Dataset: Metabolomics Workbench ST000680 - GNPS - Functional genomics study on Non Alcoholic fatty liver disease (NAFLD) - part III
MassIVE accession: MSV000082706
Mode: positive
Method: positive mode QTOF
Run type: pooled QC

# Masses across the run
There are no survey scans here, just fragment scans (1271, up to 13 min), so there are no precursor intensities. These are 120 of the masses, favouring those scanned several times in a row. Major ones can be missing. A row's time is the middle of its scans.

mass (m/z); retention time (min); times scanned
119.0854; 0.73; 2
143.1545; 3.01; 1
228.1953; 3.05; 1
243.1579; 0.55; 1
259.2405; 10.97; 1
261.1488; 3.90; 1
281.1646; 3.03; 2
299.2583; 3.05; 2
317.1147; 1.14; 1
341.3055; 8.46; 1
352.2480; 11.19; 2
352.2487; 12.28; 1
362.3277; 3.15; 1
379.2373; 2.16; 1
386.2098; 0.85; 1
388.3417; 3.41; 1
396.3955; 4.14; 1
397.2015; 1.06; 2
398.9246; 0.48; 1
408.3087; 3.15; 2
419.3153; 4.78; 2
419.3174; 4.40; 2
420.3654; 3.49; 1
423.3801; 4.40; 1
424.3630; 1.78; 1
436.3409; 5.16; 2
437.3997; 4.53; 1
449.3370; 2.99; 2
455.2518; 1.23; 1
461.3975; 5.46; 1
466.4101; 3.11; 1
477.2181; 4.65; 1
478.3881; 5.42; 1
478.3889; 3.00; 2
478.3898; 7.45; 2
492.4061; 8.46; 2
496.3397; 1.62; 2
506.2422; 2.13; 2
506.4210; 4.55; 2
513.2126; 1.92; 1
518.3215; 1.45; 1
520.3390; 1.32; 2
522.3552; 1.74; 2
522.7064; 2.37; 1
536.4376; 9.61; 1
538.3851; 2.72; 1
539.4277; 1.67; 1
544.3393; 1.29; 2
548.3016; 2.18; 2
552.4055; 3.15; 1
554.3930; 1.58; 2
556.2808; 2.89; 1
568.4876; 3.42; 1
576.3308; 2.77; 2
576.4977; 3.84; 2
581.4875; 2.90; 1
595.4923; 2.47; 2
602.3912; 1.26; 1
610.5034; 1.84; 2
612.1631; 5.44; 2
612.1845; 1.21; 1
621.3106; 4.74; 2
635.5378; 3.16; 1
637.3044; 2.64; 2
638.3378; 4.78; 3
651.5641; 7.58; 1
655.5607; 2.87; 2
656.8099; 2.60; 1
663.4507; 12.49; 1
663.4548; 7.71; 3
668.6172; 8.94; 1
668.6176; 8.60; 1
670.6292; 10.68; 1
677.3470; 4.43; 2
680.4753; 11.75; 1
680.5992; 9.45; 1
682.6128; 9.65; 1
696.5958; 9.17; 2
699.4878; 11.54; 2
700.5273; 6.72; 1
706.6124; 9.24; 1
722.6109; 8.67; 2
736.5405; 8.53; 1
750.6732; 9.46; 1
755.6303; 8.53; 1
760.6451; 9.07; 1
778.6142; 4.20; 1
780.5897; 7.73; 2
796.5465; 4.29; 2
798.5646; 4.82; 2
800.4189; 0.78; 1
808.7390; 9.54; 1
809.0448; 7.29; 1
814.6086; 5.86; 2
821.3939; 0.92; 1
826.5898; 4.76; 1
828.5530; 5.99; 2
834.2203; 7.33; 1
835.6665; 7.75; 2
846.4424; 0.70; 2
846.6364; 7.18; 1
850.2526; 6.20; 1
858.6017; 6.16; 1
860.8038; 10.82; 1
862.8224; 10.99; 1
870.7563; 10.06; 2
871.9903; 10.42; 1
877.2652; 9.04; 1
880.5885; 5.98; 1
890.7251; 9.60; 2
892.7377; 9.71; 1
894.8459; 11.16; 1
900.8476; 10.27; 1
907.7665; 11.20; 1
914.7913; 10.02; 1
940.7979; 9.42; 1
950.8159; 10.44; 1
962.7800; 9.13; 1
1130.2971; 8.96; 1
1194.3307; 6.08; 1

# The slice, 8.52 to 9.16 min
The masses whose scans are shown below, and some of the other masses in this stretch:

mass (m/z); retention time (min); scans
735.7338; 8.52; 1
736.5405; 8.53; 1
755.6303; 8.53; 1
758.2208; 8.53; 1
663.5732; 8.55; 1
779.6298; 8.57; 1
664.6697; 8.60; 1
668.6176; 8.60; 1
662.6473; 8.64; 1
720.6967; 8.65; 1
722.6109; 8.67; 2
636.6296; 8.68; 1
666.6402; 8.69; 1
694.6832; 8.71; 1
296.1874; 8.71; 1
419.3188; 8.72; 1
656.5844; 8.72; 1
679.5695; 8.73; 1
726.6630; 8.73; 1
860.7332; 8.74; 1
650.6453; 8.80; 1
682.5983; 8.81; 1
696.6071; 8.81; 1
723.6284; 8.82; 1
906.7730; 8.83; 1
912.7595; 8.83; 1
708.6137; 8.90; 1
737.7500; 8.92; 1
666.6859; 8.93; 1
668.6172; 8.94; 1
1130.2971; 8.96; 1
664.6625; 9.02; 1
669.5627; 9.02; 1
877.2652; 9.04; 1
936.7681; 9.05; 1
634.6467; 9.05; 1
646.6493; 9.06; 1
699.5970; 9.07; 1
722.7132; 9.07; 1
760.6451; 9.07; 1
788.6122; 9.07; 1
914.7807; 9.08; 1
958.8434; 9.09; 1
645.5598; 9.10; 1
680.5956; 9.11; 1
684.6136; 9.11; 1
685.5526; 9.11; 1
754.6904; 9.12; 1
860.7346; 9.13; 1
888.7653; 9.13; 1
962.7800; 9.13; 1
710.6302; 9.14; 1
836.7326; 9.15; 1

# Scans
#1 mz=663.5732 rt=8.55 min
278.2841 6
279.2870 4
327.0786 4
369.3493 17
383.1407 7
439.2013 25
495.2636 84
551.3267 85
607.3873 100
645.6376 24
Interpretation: Ion formula C45H75O3+; adduct and structure open. This scan alone may not settle the call. Some main peaks are unassigned, so the spectrum may be mixed.

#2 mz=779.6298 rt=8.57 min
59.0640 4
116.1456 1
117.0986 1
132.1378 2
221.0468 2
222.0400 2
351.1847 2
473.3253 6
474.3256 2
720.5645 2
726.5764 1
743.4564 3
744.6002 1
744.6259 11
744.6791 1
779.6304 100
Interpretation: Best ion formula, uncertain: C49H83N2O5+. Another ion of the same compound would help confirm this.

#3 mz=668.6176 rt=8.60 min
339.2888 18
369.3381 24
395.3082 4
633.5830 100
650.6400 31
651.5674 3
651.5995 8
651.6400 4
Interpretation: diacylglycerol; DG 18:1_20:0; C41H78O5; [M+NH4]+. Double-bond positions are not determined.
Assigned peaks: 633.5830: C41H77O4+ (H2O + NH3 lost); 369.3381: C23H45O3+; 339.2888: C21H39O3+

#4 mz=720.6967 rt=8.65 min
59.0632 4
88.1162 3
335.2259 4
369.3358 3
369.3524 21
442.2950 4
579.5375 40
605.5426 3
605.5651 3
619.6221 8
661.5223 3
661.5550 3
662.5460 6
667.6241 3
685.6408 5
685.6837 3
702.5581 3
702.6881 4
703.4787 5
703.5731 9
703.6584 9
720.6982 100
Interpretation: Best ion formula, uncertain: C48H91NNaO+. This scan alone may not settle the call. Confidence 0.74.
Assigned peaks: 720.6982: C48H91NNaO+ (precursor); 702.6881: C48H89NNa+ (H2O lost); 605.5651: C41H74NaO+ (C7H17N lost); 579.5375: C38H70NNaO+•; 369.3524: C27H45+

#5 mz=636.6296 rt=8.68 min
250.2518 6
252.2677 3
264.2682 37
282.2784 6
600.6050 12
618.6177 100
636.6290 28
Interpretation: Fragments are those of a ceramide. Mass fits Cer 18:1;O2/23:0, C41H81NO3, as [M+H]+. Double-bond positions are not determined.
Assigned peaks: 636.6290: C41H82NO3+ (precursor); 618.6177: C41H80NO2+ (H2O lost); 600.6050: C41H78NO+ (2 H2O lost); 282.2784: C18H36NO+; 264.2682: C18H34N+; 250.2518: C17H32N+

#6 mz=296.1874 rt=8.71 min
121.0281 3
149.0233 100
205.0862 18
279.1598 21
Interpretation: [M+NH4]+ of C16H22O4; probably Dibutyl phthalate, CCCCOC(=O)c1ccccc1C(=O)OCCCC or a near isomer. Confidence 0.90. Class: Benzene and substituted derivatives.
Assigned peaks: 279.1598: C16H23O4+ (NH3 lost); 149.0233: C8H5O3+
Structure candidates for C16H22O4 [M+NH4]+, most likely first: Dibutyl phthalate, CCCCOC(=O)c1ccccc1C(=O)OCCCC 45%; Diisobutyl phthalate, CC(C)COC(=O)c1ccccc1C(=O)OCC(C)C 3%; something else 52%

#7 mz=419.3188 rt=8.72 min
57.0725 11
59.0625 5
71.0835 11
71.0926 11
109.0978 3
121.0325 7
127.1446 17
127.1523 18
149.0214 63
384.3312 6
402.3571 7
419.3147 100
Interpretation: Best ion formula, uncertain: C26H43O4+. This scan alone may not settle the call.

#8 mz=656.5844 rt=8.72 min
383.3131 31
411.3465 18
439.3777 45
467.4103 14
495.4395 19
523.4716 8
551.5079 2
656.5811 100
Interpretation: Lipid: TG 36:0 (C39H74O6, [M+NH4]+).
Assigned peaks: 656.5811: C39H78NO6+ (precursor); 523.4716: C33H63O4+ (C6H15NO2 lost); 495.4395: C31H59O4+ (C8H19NO2 lost); 467.4103: C29H55O4+ (C10H23NO2 lost); 439.3777: C27H51O4+; 411.3465: C25H47O4+; 383.3131: C23H43O4+

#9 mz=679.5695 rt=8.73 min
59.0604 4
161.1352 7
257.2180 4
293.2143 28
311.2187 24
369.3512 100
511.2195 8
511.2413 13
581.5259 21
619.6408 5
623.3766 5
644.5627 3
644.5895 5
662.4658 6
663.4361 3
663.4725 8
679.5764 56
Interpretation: Best ion formula, uncertain: C45H75O4+. This scan alone may not settle the call. Confidence 0.80.
Assigned peaks: 581.5259: C40H69O2+ (C5H6O2 lost); 369.3512: C27H45+

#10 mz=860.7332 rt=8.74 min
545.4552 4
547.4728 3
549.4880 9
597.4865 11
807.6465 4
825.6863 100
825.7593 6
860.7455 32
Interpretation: Ion formula C53H98NO7+; adduct and structure open.

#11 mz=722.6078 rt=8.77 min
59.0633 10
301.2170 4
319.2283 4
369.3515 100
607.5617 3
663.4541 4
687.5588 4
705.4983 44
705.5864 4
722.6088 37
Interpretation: Likely the lipid CE 20:4;O2 (C47H76O4, [M+NH4]+). This scan alone may not settle the call. Confidence 0.86.
Assigned peaks: 722.6088: C47H80NO4+ (precursor); 369.3515: C27H45+; 301.2170: C20H29O2+

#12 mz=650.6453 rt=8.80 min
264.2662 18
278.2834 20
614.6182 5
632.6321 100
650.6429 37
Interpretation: A weak lead: Cer 42:1;O2, C42H83NO3, [M+H]+. Confidence 0.53.
Assigned peaks: 650.6429: C42H84NO3+ (precursor); 632.6321: C42H82NO2+ (H2O lost); 278.2834: C19H36N+

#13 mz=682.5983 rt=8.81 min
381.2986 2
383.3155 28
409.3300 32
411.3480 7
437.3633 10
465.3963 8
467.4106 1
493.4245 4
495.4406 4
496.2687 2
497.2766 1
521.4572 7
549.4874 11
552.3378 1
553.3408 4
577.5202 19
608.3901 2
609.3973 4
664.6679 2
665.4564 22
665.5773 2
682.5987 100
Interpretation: [M+NH4]+ of TG 38:1, C41H76O6 (rule-based lipid annotation).
Assigned peaks: 682.5987: C41H80NO6+ (precursor); 577.5202: C37H69O4+ (C4H11NO2 lost); 549.4874: C35H65O4+ (C6H15NO2 lost); 521.4572: C33H61O4+ (C8H19NO2 lost); 495.4406: C31H59O4+ (C10H21NO2 lost); 493.4245: C31H57O4+ (C10H23NO2 lost); 437.3633: C27H49O4+; 411.3480: C25H47O4+; 409.3300: C25H45O4+; 383.3155: C23H43O4+; 381.2986: C23H41O4+

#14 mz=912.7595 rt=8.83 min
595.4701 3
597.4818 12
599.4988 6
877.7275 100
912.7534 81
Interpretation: No formula scored well. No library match.

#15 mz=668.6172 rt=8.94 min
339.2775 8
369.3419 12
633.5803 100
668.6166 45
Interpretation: Best ion formula, uncertain: C41H82NO5+.
Assigned peaks: 668.6166: C41H82NO5+ (precursor); 633.5803: C41H77O4+ (H2O + NH3 lost)

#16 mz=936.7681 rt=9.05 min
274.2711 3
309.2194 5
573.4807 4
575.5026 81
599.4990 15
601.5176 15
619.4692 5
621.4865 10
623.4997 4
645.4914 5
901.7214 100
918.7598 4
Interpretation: Best ion formula, uncertain: C59H102NO7+.
Assigned peaks: 901.7214: C59H97O6+ (H2O + NH3 lost); 621.4865: C41H65O4+; 619.4692: C41H63O4+; 601.5176: C39H69O4+; 599.4990: C39H67O4+; 575.5026: C37H67O4+; 309.2194: C22H29O+

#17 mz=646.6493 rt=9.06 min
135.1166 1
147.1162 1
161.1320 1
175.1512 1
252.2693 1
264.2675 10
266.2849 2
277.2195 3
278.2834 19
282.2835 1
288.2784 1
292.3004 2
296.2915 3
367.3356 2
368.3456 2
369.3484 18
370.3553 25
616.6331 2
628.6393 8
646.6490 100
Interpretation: Ion formula C43H84NO2+; adduct and structure open.

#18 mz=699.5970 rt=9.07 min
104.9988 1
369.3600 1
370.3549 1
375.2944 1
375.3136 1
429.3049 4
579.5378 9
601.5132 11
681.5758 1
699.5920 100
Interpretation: Reads as inorganic or metal-containing ion. Confidence 0.80.

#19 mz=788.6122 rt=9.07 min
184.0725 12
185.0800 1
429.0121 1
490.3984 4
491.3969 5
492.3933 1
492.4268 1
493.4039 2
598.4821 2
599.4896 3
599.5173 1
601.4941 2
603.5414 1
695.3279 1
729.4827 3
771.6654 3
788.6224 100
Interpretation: Level 3: PC 36:1 | C44H86NO8P | [M+H]+. Sum composition; the individual chains are not resolved.
Assigned peaks: 788.6224: C44H87NO8P+ (precursor); 601.4941: C35H70O5P+ (C9H17NO3 lost); 599.5173: C36H72O4P+ (C8H15NO4 lost); 598.4821: C31H69NO7P+ (C13H18O lost); 491.3969: C30H53NO4+•; 490.3984: C27H57NO4P+; 185.0800: C9H13O4+; 184.0725: C5H15NO4P+

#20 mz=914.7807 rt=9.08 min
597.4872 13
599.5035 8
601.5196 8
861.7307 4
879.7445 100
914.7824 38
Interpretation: Best ion formula, uncertain: C57H104NO7+.
Assigned peaks: 914.7824: C57H104NO7+ (precursor); 879.7445: C57H99O6+ (H2O + NH3 lost); 601.5196: C39H69O4+; 599.5035: C39H67O4+; 597.4872: C39H65O4+

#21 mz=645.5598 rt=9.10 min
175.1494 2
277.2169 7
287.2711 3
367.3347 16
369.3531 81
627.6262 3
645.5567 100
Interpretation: A weak lead: CE 18:4, C45H72O2, [M+H]+. Confidence 0.60.
Assigned peaks: 645.5567: C45H73O2+ (precursor); 369.3531: C27H45+; 367.3347: C27H43+; 277.2169: C18H29O2+

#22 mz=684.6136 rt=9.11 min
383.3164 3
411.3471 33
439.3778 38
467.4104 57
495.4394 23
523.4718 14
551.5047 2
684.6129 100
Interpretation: Level 3: TG 38:0 | C41H78O6 | [M+NH4]+. Sum composition; the individual chains are not resolved.
Assigned peaks: 684.6129: C41H82NO6+ (precursor); 551.5047: C35H67O4+ (C6H15NO2 lost); 523.4718: C33H63O4+ (C8H19NO2 lost); 495.4394: C31H59O4+ (C10H23NO2 lost); 467.4104: C29H55O4+; 439.3778: C27H51O4+; 411.3471: C25H47O4+; 383.3164: C23H43O4+

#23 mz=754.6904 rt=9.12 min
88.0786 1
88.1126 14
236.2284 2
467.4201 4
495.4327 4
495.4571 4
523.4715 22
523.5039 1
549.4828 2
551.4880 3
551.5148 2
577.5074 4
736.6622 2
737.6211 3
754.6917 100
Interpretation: Best ion formula, uncertain: C46H92NO6+. Confidence 0.90. Class: Glycerolipids.
Assigned peaks: 754.6917: C46H92NO6+ (precursor); 523.4715: C33H63O4+

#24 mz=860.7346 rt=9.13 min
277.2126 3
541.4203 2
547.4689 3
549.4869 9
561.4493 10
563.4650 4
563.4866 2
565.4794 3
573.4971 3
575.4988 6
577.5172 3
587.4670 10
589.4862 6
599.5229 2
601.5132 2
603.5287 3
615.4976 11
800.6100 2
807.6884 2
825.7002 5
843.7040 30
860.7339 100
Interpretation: Best ion formula, uncertain: C53H98NO7+.
Assigned peaks: 860.7339: C53H98NO7+ (precursor); 843.7040: C53H95O7+ (NH3 lost); 825.7002: C53H93O6+ (H2O + NH3 lost); 807.6884: C53H91O5+ (2 H2O + NH3 lost); 615.4976: C39H67O5+; 599.5229: C36H71O6+; 587.4670: C37H63O5+; 577.5172: C37H69O4+; 575.4988: C37H67O4+; 565.4794: C35H65O5+; 563.4866: C32H67O7+; 563.4650: C35H63O5+; 561.4493: C35H61O5+; 549.4869: C35H65O4+; 547.4689: C35H63O4+

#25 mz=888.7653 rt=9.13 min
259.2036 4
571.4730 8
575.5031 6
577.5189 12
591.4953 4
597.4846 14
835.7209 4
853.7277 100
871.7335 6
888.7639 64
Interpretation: C55H102NO7+; most likely C55H98O7 as [M+NH4]+. No structure assigned. Confidence 0.98. Class: Glycerolipids.
Assigned peaks: 888.7639: C55H102NO7+ (precursor); 871.7335: C55H99O7+ (NH3 lost); 853.7277: C55H97O6+ (H2O + NH3 lost); 577.5189: C37H69O4+; 575.5031: C37H67O4+; 571.4730: C37H63O4+

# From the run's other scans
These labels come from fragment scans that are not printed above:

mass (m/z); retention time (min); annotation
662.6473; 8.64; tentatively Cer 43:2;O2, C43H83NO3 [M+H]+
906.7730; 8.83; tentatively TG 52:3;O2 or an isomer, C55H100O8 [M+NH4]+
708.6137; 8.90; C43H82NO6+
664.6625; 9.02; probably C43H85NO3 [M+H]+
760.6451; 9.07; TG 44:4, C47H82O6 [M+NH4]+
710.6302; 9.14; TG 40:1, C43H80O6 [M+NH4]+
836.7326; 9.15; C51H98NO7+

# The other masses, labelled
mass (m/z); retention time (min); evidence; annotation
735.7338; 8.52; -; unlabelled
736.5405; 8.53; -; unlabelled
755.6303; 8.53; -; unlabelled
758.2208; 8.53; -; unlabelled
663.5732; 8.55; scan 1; probably C45H75O3+ (the spectrum may be mixed)
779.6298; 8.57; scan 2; tentatively C49H83N2O5+
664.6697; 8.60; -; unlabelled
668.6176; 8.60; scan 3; DG 18:1_20:0, C41H78O5 [M+NH4]+
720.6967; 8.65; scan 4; tentatively C48H91NNaO+
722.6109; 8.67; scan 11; likely CE 20:4;O2, C47H76O4 [M+NH4]+
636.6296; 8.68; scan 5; Cer 18:1;O2/23:0, C41H81NO3 [M+H]+
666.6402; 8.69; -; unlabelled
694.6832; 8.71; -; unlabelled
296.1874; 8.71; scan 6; likely Dibutyl phthalate or an isomer, C16H22O4 [M+NH4]+, usually a lab contaminant
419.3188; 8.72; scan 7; tentatively C26H43O4+
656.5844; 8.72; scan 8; TG 36:0, C39H74O6 [M+NH4]+
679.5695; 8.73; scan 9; tentatively C45H75O4+
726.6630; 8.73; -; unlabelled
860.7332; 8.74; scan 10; probably C53H98NO7+
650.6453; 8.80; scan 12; tentatively Cer 42:1;O2, C42H83NO3 [M+H]+
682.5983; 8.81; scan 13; TG 38:1, C41H76O6 [M+NH4]+
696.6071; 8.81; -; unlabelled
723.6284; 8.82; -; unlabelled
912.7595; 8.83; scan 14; unlabelled
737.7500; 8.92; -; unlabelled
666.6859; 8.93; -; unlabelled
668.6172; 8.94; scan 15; tentatively C41H82NO5+
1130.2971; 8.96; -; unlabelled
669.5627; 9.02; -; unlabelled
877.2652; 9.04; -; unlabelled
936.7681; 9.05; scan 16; tentatively C59H102NO7+
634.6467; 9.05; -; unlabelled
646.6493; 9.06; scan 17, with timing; probably [M+H-H2O]+ of the molecule that gives 664.6625 (C43H85NO3)
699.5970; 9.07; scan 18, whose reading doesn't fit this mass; unlabelled
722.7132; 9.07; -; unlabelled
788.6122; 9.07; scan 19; PC 36:1, C44H86NO8P [M+H]+
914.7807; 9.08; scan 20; tentatively C57H104NO7+
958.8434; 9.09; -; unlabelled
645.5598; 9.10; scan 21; tentatively CE 18:4, C45H72O2 [M+H]+
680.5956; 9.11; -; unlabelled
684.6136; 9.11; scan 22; TG 38:0, C41H78O6 [M+NH4]+
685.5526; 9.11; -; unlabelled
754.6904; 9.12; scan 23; tentatively C46H92NO6+
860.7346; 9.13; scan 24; tentatively C53H98NO7+
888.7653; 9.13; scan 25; probably C55H98O7 [M+NH4]+
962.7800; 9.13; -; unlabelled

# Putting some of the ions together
- At 9.02 min, 2 masses probably come from one molecule, C43H85NO3: 664.6625 [M+H]+ and 646.6493 [M+H-H2O]+.